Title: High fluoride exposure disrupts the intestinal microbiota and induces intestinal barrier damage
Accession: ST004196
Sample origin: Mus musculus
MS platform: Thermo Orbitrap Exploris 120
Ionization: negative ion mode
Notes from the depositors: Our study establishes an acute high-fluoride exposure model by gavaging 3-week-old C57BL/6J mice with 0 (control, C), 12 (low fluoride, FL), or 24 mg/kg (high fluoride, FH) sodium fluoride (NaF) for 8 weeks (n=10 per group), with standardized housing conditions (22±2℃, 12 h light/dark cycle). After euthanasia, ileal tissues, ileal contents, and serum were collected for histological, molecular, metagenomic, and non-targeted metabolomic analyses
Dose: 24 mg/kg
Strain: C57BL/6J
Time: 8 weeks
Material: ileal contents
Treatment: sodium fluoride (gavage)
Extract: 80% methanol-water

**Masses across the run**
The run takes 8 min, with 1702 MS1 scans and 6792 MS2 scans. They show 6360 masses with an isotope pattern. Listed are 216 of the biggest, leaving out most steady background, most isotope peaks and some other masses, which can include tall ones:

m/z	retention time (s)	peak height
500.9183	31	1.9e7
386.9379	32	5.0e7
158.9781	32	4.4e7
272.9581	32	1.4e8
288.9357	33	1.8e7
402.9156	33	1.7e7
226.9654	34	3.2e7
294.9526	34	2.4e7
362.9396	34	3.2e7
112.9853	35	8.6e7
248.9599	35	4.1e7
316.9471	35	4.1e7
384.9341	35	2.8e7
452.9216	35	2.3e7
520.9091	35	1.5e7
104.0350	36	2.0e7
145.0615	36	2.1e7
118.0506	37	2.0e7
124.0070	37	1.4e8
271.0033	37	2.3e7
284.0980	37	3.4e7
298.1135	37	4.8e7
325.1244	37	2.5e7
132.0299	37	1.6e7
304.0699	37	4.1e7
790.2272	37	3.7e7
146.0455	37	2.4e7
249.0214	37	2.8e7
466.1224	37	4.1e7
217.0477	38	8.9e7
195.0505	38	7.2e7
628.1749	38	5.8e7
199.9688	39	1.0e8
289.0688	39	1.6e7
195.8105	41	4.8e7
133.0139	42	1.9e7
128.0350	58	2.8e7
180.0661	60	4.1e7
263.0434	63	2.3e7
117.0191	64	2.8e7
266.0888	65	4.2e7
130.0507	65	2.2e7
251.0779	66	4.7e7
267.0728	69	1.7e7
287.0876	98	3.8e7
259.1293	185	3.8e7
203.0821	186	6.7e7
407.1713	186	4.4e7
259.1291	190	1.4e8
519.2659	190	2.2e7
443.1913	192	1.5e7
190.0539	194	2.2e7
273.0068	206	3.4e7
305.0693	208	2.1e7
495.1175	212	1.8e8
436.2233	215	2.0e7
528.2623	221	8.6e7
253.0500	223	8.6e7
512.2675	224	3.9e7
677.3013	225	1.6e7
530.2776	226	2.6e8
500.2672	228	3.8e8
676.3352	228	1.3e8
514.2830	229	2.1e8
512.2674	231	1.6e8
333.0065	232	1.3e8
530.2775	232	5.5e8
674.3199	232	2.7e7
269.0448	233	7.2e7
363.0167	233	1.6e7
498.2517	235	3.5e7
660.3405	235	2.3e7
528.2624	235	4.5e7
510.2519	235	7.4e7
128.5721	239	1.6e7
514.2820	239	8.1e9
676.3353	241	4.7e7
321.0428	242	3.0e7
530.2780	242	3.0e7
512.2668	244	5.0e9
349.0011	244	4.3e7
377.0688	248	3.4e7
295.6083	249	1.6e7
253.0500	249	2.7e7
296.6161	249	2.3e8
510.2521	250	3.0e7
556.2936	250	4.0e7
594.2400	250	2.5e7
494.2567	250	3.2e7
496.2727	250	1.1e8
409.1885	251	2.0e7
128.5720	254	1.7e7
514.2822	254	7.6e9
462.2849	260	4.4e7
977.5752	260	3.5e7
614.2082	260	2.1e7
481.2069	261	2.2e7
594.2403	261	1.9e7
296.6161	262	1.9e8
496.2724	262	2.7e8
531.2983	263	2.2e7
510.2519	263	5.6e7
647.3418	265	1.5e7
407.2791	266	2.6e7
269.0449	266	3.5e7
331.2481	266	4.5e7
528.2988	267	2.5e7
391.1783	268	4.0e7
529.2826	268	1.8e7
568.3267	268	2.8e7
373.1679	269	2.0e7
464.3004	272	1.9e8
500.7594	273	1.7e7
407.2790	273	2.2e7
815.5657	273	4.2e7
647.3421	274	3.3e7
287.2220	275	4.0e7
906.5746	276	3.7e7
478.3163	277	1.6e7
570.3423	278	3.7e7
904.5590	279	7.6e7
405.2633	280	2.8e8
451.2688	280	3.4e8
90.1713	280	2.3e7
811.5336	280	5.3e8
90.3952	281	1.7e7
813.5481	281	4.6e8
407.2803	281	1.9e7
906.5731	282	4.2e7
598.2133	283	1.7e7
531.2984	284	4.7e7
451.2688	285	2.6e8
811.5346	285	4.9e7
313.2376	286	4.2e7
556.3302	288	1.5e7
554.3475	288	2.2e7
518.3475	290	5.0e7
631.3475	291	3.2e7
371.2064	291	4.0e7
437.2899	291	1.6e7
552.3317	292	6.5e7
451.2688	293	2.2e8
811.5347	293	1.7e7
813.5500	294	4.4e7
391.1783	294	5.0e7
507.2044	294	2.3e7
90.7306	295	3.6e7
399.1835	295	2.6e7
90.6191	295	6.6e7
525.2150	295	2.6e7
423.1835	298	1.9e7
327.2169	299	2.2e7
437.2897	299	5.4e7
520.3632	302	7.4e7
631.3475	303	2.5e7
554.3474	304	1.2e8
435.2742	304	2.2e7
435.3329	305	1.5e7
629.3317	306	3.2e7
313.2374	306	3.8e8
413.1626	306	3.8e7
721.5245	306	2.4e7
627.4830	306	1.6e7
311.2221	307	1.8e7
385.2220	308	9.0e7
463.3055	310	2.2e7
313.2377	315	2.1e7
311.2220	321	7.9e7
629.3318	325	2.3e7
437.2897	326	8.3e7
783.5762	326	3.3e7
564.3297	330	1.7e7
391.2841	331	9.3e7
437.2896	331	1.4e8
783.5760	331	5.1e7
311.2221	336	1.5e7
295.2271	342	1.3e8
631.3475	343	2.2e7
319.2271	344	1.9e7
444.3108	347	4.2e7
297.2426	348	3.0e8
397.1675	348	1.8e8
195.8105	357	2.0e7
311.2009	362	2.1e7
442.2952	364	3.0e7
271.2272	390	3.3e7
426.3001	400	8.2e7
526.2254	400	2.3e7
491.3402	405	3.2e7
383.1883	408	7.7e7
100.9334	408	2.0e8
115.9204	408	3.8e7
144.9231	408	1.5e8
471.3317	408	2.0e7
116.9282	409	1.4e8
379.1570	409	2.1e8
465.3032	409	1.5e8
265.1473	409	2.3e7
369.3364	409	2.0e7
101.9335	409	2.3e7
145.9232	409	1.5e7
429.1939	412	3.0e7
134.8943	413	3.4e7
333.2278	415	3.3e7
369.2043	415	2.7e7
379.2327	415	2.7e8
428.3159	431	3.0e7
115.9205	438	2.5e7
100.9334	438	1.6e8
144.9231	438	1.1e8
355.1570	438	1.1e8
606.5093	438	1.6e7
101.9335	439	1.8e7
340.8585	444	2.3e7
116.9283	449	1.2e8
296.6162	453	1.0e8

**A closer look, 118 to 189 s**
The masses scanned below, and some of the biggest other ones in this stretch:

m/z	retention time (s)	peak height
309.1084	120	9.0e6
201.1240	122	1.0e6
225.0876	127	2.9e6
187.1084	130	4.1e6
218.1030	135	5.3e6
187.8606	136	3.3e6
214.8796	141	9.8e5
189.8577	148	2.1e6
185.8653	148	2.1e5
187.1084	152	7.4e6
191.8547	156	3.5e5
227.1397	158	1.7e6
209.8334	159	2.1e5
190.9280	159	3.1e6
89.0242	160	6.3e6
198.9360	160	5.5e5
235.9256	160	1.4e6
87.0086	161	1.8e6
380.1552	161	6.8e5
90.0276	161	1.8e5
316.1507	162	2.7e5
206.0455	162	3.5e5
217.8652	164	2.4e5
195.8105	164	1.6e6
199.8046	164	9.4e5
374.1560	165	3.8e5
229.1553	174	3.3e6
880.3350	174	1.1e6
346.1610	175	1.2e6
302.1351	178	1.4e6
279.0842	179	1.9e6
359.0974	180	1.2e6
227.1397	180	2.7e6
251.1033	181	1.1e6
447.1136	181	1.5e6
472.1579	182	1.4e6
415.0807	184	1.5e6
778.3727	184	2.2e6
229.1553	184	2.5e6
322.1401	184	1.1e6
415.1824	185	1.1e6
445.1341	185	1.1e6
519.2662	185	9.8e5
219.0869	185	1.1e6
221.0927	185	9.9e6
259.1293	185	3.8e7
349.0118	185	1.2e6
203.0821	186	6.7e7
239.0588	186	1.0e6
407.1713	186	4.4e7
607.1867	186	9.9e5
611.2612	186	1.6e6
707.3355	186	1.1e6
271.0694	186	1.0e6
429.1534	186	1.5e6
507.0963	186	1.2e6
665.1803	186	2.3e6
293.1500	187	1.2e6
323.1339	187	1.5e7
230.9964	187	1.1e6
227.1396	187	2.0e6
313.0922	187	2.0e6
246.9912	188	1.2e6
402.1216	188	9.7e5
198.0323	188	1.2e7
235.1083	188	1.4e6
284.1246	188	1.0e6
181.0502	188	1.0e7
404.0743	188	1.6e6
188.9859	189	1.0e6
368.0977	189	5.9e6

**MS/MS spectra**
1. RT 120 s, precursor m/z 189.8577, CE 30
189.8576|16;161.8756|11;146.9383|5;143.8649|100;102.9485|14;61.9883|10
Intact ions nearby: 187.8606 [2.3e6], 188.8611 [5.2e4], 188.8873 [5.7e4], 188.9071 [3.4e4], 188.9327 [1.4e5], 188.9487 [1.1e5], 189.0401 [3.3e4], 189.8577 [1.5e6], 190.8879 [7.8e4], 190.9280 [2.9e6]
Likely inorganic or metal-containing ion. A better scan would help confirm this.

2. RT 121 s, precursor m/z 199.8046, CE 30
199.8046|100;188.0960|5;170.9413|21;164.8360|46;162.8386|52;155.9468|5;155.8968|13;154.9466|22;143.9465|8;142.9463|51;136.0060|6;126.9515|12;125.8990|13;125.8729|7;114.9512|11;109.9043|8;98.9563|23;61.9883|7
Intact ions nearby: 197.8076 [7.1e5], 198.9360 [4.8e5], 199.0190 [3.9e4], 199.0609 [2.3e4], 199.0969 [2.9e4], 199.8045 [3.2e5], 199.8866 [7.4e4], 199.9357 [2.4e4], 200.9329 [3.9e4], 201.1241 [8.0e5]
Likely inorganic or metal-containing ion.

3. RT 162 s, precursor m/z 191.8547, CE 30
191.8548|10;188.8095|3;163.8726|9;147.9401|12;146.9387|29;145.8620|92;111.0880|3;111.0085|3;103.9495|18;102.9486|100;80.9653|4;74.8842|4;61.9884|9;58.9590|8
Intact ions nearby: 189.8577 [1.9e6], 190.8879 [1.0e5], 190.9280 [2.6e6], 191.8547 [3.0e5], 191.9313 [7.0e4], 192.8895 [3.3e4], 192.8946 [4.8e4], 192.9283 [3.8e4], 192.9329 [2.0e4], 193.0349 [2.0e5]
Likely inorganic or metal-containing ion.

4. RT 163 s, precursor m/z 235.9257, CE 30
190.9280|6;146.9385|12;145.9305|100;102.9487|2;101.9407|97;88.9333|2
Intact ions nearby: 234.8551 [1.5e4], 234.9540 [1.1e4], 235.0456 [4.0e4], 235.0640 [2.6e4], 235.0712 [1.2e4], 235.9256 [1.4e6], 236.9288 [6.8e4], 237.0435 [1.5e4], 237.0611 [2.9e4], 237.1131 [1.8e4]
Likely inorganic or metal-containing ion.

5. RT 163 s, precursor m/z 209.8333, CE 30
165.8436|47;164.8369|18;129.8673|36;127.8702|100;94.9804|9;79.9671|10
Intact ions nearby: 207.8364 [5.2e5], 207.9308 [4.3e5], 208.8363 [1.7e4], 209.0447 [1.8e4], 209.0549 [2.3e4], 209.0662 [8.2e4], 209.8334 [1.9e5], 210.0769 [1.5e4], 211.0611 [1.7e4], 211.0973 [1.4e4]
Likely inorganic or metal-containing ion.

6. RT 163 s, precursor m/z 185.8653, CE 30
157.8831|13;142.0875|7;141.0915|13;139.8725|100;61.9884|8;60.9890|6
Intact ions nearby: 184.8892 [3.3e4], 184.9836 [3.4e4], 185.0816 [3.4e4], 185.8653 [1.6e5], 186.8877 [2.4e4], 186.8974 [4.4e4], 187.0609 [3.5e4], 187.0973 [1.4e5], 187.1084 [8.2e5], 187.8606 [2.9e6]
Likely inorganic or metal-containing ion.

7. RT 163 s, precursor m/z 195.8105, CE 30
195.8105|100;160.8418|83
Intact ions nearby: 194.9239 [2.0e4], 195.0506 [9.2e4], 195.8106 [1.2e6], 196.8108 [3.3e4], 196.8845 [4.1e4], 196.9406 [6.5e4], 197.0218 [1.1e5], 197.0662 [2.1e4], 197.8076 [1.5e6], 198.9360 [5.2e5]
Likely inorganic or metal-containing ion.

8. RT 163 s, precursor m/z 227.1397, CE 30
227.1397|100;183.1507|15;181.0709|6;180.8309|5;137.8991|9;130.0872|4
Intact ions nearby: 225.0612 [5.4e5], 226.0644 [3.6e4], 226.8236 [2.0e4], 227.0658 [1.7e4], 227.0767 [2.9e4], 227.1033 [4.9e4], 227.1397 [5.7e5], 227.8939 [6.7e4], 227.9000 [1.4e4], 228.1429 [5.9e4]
The ion is C11H19N2O3-.

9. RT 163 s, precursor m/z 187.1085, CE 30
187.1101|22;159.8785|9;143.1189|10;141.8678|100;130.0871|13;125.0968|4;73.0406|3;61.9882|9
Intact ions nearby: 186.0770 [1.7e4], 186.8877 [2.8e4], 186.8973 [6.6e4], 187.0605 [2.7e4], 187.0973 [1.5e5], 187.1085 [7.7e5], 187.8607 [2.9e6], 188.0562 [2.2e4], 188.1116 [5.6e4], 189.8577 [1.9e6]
The ion is C8H15N2O3-. Some main peaks are unassigned, so the spectrum may be mixed. The spectrum may be mixed.

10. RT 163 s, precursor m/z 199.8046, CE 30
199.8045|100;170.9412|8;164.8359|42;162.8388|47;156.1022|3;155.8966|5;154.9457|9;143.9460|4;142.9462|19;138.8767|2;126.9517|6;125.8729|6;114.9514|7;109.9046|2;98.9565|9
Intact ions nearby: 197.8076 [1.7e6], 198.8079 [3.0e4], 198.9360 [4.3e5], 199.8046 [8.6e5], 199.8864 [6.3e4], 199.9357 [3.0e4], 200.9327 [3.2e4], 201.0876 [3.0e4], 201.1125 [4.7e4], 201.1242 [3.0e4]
Likely inorganic or metal-containing ion.

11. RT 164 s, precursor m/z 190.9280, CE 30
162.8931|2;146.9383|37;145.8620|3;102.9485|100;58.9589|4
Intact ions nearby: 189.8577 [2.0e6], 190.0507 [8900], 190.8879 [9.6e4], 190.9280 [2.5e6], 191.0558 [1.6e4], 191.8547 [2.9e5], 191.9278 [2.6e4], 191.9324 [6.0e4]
Likely inorganic or metal-containing ion.

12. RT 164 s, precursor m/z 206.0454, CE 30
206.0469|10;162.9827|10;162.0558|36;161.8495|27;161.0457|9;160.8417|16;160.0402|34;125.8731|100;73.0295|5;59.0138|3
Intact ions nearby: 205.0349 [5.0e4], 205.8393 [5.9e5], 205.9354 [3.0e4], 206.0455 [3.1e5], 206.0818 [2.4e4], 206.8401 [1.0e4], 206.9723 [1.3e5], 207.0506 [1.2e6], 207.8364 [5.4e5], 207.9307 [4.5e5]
Neutral losses: CO2 to 162.0558, CH2O2 to 160.0402. Fragments with one fitting formula: 73.0295 C3H5O2-. The spectrum may be mixed.

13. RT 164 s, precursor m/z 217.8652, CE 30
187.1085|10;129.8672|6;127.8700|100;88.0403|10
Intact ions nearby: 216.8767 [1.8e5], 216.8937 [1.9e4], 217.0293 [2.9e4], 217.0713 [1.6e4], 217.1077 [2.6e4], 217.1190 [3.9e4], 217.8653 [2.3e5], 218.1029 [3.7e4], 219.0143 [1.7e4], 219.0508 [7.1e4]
Likely inorganic or metal-containing ion. A better scan would help confirm this.

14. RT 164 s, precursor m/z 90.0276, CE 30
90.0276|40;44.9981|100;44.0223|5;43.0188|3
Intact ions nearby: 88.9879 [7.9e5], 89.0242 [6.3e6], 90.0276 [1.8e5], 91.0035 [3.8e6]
The ion is C3H5O3-. The selected precursor is its M+1 isotope peak.

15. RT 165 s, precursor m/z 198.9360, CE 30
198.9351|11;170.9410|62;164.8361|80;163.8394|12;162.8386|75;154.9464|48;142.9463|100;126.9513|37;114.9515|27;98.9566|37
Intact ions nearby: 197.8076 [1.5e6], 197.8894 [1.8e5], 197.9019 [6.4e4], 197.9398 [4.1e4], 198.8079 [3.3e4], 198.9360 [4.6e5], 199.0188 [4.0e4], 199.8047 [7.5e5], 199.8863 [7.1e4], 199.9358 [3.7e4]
Likely inorganic or metal-containing ion.

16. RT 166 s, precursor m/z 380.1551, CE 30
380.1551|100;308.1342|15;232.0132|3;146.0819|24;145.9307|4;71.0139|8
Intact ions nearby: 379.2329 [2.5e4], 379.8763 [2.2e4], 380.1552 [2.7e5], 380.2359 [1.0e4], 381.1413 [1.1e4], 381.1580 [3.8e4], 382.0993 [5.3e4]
The ion is C15H26NO10-.
Assigned peaks:
  m/z 71.0139 C3H3O2-
  m/z 146.0819 C6H12NO3-
  m/z 308.1342 C12H22NO8- loss of C3H4O2
  m/z 380.1551 C15H26NO10- (precursor)

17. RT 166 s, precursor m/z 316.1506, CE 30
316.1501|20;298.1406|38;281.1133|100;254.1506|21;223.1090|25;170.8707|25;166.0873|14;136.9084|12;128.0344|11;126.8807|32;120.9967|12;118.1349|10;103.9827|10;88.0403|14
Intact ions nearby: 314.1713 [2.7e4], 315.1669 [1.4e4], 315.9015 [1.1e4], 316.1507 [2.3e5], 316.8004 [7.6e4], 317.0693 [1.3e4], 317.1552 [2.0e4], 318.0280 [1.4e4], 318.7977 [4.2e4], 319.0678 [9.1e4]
Likely formula C13H23N3O6 ([M-H]-, ion C13H22N3O6-).
Assigned peaks:
  m/z 88.0403 C3H6NO2-
  m/z 118.1349 C5H16N3-
  m/z 128.0344 C5H6NO3-
  m/z 166.0873 C9H12NO2-
  m/z 223.1090 C11H15N2O3- loss of C2H7NO3
  m/z 254.1506 C12H20N3O3- loss of CH2O3
  m/z 281.1133 C13H17N2O5- loss of H2O + NH3
  m/z 298.1406 C13H20N3O5- loss of H2O
  m/z 316.1501 C13H22N3O6- (precursor)
Structure candidates for C13H23N3O6 [M-H]-, most likely first:
  Asp-Ile-Ala, CCC(C)C(NC(=O)C(N)CC(=O)O)C(=O)NC(C)C(=O)O, p=0.08
  Asp-Ala-Ile, CCC(C)C(NC(=O)C(C)NC(=O)C(N)CC(=O)O)C(=O)O, p=0.04
  other, p=0.88

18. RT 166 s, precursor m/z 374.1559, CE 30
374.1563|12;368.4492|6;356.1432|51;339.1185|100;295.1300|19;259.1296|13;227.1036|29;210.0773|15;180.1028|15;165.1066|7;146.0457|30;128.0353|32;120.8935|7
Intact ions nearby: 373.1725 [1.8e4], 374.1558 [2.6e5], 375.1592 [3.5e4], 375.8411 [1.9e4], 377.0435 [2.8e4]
The ion is C15H24N3O8-.
Assigned peaks:
  m/z 128.0353 C5H6NO3-
  m/z 146.0457 C5H8NO4-
  m/z 180.1028 C10H14NO2-
  m/z 210.0773 C10H12NO4-
  m/z 227.1036 C10H15N2O4-
  m/z 259.1296 C11H19N2O5-
  m/z 295.1300 C14H19N2O5- loss of CH5NO3
  m/z 339.1185 C15H19N2O7- loss of H2O + NH3
  m/z 374.1563 C15H24N3O8- (precursor)

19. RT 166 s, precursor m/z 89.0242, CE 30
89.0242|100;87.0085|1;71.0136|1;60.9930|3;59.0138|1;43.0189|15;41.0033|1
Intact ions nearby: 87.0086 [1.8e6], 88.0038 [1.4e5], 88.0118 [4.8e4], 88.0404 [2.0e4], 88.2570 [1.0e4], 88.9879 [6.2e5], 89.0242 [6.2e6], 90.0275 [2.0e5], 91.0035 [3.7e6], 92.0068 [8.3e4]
The ion is C3H5O3-. May be an in-source fragment.
Assigned peaks:
  m/z 41.0033 C2HO- loss of CH4O2
  m/z 43.0189 C2H3O- loss of CH2O2
  m/z 59.0138 C2H3O2- loss of CH2O
  m/z 60.9930 CHO3- loss of C2H4
  m/z 71.0136 C3H3O2- loss of H2O
  m/z 89.0242 C3H5O3- (precursor)

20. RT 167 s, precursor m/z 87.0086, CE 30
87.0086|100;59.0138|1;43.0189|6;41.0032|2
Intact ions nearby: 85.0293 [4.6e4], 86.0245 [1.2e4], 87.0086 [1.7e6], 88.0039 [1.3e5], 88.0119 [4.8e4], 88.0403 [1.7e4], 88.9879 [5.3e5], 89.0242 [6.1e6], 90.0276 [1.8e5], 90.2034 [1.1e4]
The ion is C3H3O3-.
Assigned peaks:
  m/z 41.0032 C2HO- loss of CH2O2
  m/z 43.0189 C2H3O- loss of CO2
  m/z 59.0138 C2H3O2- loss of CO
  m/z 87.0086 C3H3O3- (precursor)

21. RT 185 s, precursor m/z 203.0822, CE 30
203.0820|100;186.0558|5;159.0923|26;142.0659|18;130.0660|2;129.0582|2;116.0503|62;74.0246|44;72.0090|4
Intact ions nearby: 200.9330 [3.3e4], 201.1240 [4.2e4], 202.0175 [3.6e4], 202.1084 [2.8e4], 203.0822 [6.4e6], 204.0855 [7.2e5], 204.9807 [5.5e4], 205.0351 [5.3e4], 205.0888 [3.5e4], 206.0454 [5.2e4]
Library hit: Tryptophan; C11H12N2O2; [M-H]-; NC(Cc1c[nH]c2ccccc12)C(=O)O.
Assigned peaks:
  m/z 72.0090 C2H2NO2-
  m/z 74.0246 C2H4NO2- glycinate
  m/z 116.0503 C8H6N- (*c1c[nH]c2ccccc12)
  m/z 142.0659 C10H8N- loss of CH3NO2
  m/z 159.0923 C10H11N2- loss of CO2
  m/z 186.0558 C11H8NO2- loss of NH3
  m/z 203.0820 C11H11N2O2- (precursor)

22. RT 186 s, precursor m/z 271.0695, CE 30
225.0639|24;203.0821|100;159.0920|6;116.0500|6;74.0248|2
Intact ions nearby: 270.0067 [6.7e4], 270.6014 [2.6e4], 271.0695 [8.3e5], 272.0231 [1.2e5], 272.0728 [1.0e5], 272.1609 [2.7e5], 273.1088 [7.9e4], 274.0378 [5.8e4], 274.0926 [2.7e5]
Appears at about the same time as scan 21, and together they fit one molecule, C11H12N2O2, as [M-H]- there and [M-H+HCOONa]- here. So this ion is probably C12H12N2NaO4-.
Assigned peaks:
  m/z 116.0500 C8H6N-
  m/z 159.0920 C10H11N2-
  m/z 203.0821 C11H11N2O2- loss of CHNaO2
  m/z 225.0639 C11H10N2NaO2- loss of CH2O2

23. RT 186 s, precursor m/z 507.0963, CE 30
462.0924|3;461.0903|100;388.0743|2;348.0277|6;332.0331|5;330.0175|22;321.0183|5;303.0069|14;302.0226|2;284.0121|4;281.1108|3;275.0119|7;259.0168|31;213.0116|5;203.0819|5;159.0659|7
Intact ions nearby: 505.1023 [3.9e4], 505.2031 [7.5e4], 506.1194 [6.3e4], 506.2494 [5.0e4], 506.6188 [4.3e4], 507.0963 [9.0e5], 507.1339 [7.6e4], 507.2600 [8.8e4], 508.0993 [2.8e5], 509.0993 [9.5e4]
Neutral losses: CH2O2 to 461.0903. Fragments with one fitting formula: 159.0659 C7H11O4-.

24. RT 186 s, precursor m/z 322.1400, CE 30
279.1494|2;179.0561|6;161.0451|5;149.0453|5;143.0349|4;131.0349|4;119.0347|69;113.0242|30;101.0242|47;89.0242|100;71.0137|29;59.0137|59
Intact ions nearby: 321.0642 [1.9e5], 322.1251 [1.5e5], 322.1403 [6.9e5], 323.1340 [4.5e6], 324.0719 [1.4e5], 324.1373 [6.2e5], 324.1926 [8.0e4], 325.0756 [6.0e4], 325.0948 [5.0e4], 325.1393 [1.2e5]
[M-H]- of C15H21N3O5; a weak lead is Gly-Phe-Thr, CC(O)C(NC(=O)C(Cc1ccccc1)NC(=O)CN)C(=O)O or something close to it. A better scan would help confirm this.
Assigned peaks:
  m/z 59.0137 C2H3O2-
  m/z 71.0137 C3H3O2-
  m/z 89.0242 C3H5O3-
  m/z 101.0242 C4H5O3-
  m/z 113.0242 C5H5O3-
  m/z 119.0347 C4H7O4-
  m/z 131.0349 C5H7O4-
  m/z 143.0349 C6H7O4-
  m/z 149.0453 C5H9O5-
  m/z 161.0451 C6H9O5-
Structure candidates for C15H21N3O5 [M-H]-, most likely first:
  Gly-Phe-Thr, CC(O)C(NC(=O)C(Cc1ccccc1)NC(=O)CN)C(=O)O, p=0.34
  other, p=0.66

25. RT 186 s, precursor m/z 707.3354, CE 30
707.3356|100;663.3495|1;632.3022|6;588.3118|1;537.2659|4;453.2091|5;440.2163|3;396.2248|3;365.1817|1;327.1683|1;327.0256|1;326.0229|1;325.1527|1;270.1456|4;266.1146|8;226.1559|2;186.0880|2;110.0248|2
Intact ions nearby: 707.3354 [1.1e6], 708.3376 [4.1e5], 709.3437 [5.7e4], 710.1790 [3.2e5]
Neutral losses: C2H5NO2 to 632.3022. Fragments with one fitting formula: 110.0248 C5H4NO2-.

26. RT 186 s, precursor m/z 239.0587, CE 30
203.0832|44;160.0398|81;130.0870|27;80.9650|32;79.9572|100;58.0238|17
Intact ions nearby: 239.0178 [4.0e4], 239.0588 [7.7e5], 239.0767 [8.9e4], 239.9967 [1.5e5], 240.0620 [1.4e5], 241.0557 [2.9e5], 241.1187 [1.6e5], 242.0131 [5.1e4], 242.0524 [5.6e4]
Appears at about the same time as scan 21, and the two masses fit one molecule, C11H12N2O2, as [M-H]- there and [M+Cl]- here. The ion is then C11H12ClN2O2-.

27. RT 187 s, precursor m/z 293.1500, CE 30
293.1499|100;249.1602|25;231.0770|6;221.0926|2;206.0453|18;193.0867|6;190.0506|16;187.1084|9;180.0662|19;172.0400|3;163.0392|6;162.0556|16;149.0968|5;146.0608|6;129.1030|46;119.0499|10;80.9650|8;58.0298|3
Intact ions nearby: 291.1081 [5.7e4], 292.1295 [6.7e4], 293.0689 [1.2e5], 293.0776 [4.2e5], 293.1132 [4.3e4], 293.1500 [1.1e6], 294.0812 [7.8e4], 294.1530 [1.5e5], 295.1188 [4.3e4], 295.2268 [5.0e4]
Likely formula C15H22N2O4 ([M-H]-, ion C15H21N2O4-). A better scan would help confirm this.
Assigned peaks:
  m/z 58.0298 C2H4NO-
  m/z 119.0499 C8H7O-
  m/z 129.1030 C6H13N2O-
  m/z 146.0608 C9H8NO-
  m/z 149.0968 C10H13O-
  m/z 162.0556 C9H8NO2-
  m/z 163.0392 C9H7O3-
  m/z 180.0662 C9H10NO3-
  m/z 187.1084 C8H15N2O3-
  m/z 190.0506 C10H8NO3-
  m/z 193.0867 C11H13O3-
  m/z 206.0453 C10H8NO4- loss of C5H13N
  m/z 221.0926 C11H13N2O3- loss of C4H8O
  m/z 231.0770 C12H11N2O3-
  m/z 249.1602 C14H21N2O2- loss of CO2
  m/z 293.1499 C15H21N2O4- (precursor)
Structure candidates for C15H22N2O4 [M-H]-, most likely first:
  H-Tyr-Ile-OH, CCC(C)C(NC(=O)C(N)Cc1ccc(O)cc1)C(=O)O, p=0.11
  H-Tyr-Leu-OH, CC(C)CC(NC(=O)C(N)Cc1ccc(O)cc1)C(=O)O, p=0.10
  CC(C)(C)N(CC(=O)O)C(=O)C(N)Cc1ccc(O)cc1, p=0.03
  other, p=0.76

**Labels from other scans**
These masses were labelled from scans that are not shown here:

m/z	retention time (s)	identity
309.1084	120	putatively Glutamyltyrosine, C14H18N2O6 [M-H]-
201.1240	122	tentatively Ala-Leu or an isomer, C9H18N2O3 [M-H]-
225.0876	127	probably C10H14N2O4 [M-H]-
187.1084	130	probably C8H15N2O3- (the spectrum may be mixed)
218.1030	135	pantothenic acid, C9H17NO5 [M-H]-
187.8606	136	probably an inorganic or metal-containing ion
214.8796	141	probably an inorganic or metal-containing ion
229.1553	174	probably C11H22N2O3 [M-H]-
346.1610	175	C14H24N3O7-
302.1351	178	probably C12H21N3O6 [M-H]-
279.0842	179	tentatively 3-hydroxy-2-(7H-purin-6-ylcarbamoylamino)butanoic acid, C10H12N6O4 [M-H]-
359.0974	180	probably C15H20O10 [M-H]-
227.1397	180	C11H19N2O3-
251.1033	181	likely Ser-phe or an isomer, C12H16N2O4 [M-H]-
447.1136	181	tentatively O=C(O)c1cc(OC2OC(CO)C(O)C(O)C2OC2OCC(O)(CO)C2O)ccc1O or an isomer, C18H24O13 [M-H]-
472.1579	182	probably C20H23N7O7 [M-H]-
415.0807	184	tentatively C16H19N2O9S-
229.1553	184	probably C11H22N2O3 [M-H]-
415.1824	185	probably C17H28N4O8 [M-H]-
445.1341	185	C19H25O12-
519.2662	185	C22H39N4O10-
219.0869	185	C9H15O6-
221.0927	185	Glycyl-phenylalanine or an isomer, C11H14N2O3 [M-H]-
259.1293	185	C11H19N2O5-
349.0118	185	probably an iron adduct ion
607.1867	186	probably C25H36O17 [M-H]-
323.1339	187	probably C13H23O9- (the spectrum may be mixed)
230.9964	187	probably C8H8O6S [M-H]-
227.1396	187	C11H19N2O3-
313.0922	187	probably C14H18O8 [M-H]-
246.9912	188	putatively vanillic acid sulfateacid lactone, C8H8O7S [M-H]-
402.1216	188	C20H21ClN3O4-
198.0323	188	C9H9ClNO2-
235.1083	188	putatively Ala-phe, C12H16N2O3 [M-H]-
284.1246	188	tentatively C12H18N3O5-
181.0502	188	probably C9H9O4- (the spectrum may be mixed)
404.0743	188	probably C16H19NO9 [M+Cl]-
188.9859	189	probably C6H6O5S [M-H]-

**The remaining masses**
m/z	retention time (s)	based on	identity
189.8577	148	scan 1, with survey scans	probably an isotope peak of 187.8606
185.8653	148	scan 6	probably an inorganic or metal-containing ion
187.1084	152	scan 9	probably C8H15N2O3- (the spectrum may be mixed)
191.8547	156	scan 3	probably an inorganic or metal-containing ion
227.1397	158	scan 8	probably C11H19N2O3-
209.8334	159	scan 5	probably an inorganic or metal-containing ion
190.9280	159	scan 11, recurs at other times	probably an inorganic or metal-containing ion (perhaps background, or a peak's tail)
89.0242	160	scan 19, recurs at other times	C3H5O3- (perhaps background, or a peak's tail)
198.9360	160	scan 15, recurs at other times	probably an inorganic or metal-containing ion (perhaps background, or a peak's tail)
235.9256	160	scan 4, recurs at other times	probably an inorganic or metal-containing ion (perhaps background, or a peak's tail)
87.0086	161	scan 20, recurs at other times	C3H3O3- (perhaps background, or a peak's tail)
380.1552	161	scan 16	C15H26NO10-
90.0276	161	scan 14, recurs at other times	perhaps an isotope peak of C3H5O3- (perhaps background, or a peak's tail)
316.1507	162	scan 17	probably C13H23N3O6 [M-H]-
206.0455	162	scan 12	no label
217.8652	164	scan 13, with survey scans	probably an isotope peak of 215.8681
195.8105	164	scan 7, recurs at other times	probably an inorganic or metal-containing ion (perhaps background, or a peak's tail)
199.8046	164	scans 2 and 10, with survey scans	probably an isotope peak of 197.8076
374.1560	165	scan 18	C15H24N3O8-
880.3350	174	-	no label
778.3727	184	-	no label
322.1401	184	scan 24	tentatively Gly-Phe-Thr or an isomer, C15H21N3O5 [M-H]-
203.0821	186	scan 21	putatively Tryptophan, C11H12N2O2 [M-H]-
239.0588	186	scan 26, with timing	probably [M+Cl]- of the molecule that gives 203.0821 (putatively Tryptophan)
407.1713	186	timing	probably [2M-H]- of the molecule that gives 203.0821 (putatively Tryptophan)
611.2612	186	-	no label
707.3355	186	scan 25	no label
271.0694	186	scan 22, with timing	probably [M-H+HCOONa]- of the molecule that gives 203.0821 (putatively Tryptophan)
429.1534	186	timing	probably [2M+Na-2H]- of the molecule that gives 203.0821 (putatively Tryptophan)
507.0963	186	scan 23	no label
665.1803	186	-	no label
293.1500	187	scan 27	probably C15H22N2O4 [M-H]-
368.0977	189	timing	probably [M-H]- of the molecule that gives 404.0743 (C16H19NO9)

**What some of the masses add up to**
- At 186 s, 5 masses probably come from one molecule, putatively Tryptophan (C11H12N2O2): 203.0821 [M-H]-, 239.0588 [M+Cl]-, 271.0694 [M-H+HCOONa]-, 407.1713 [2M-H]- and 429.1534 [2M+Na-2H]-.
- At 188 s, 2 masses probably come from one molecule, C16H19NO9: 404.0743 [M+Cl]- and 368.0977 [M-H]-.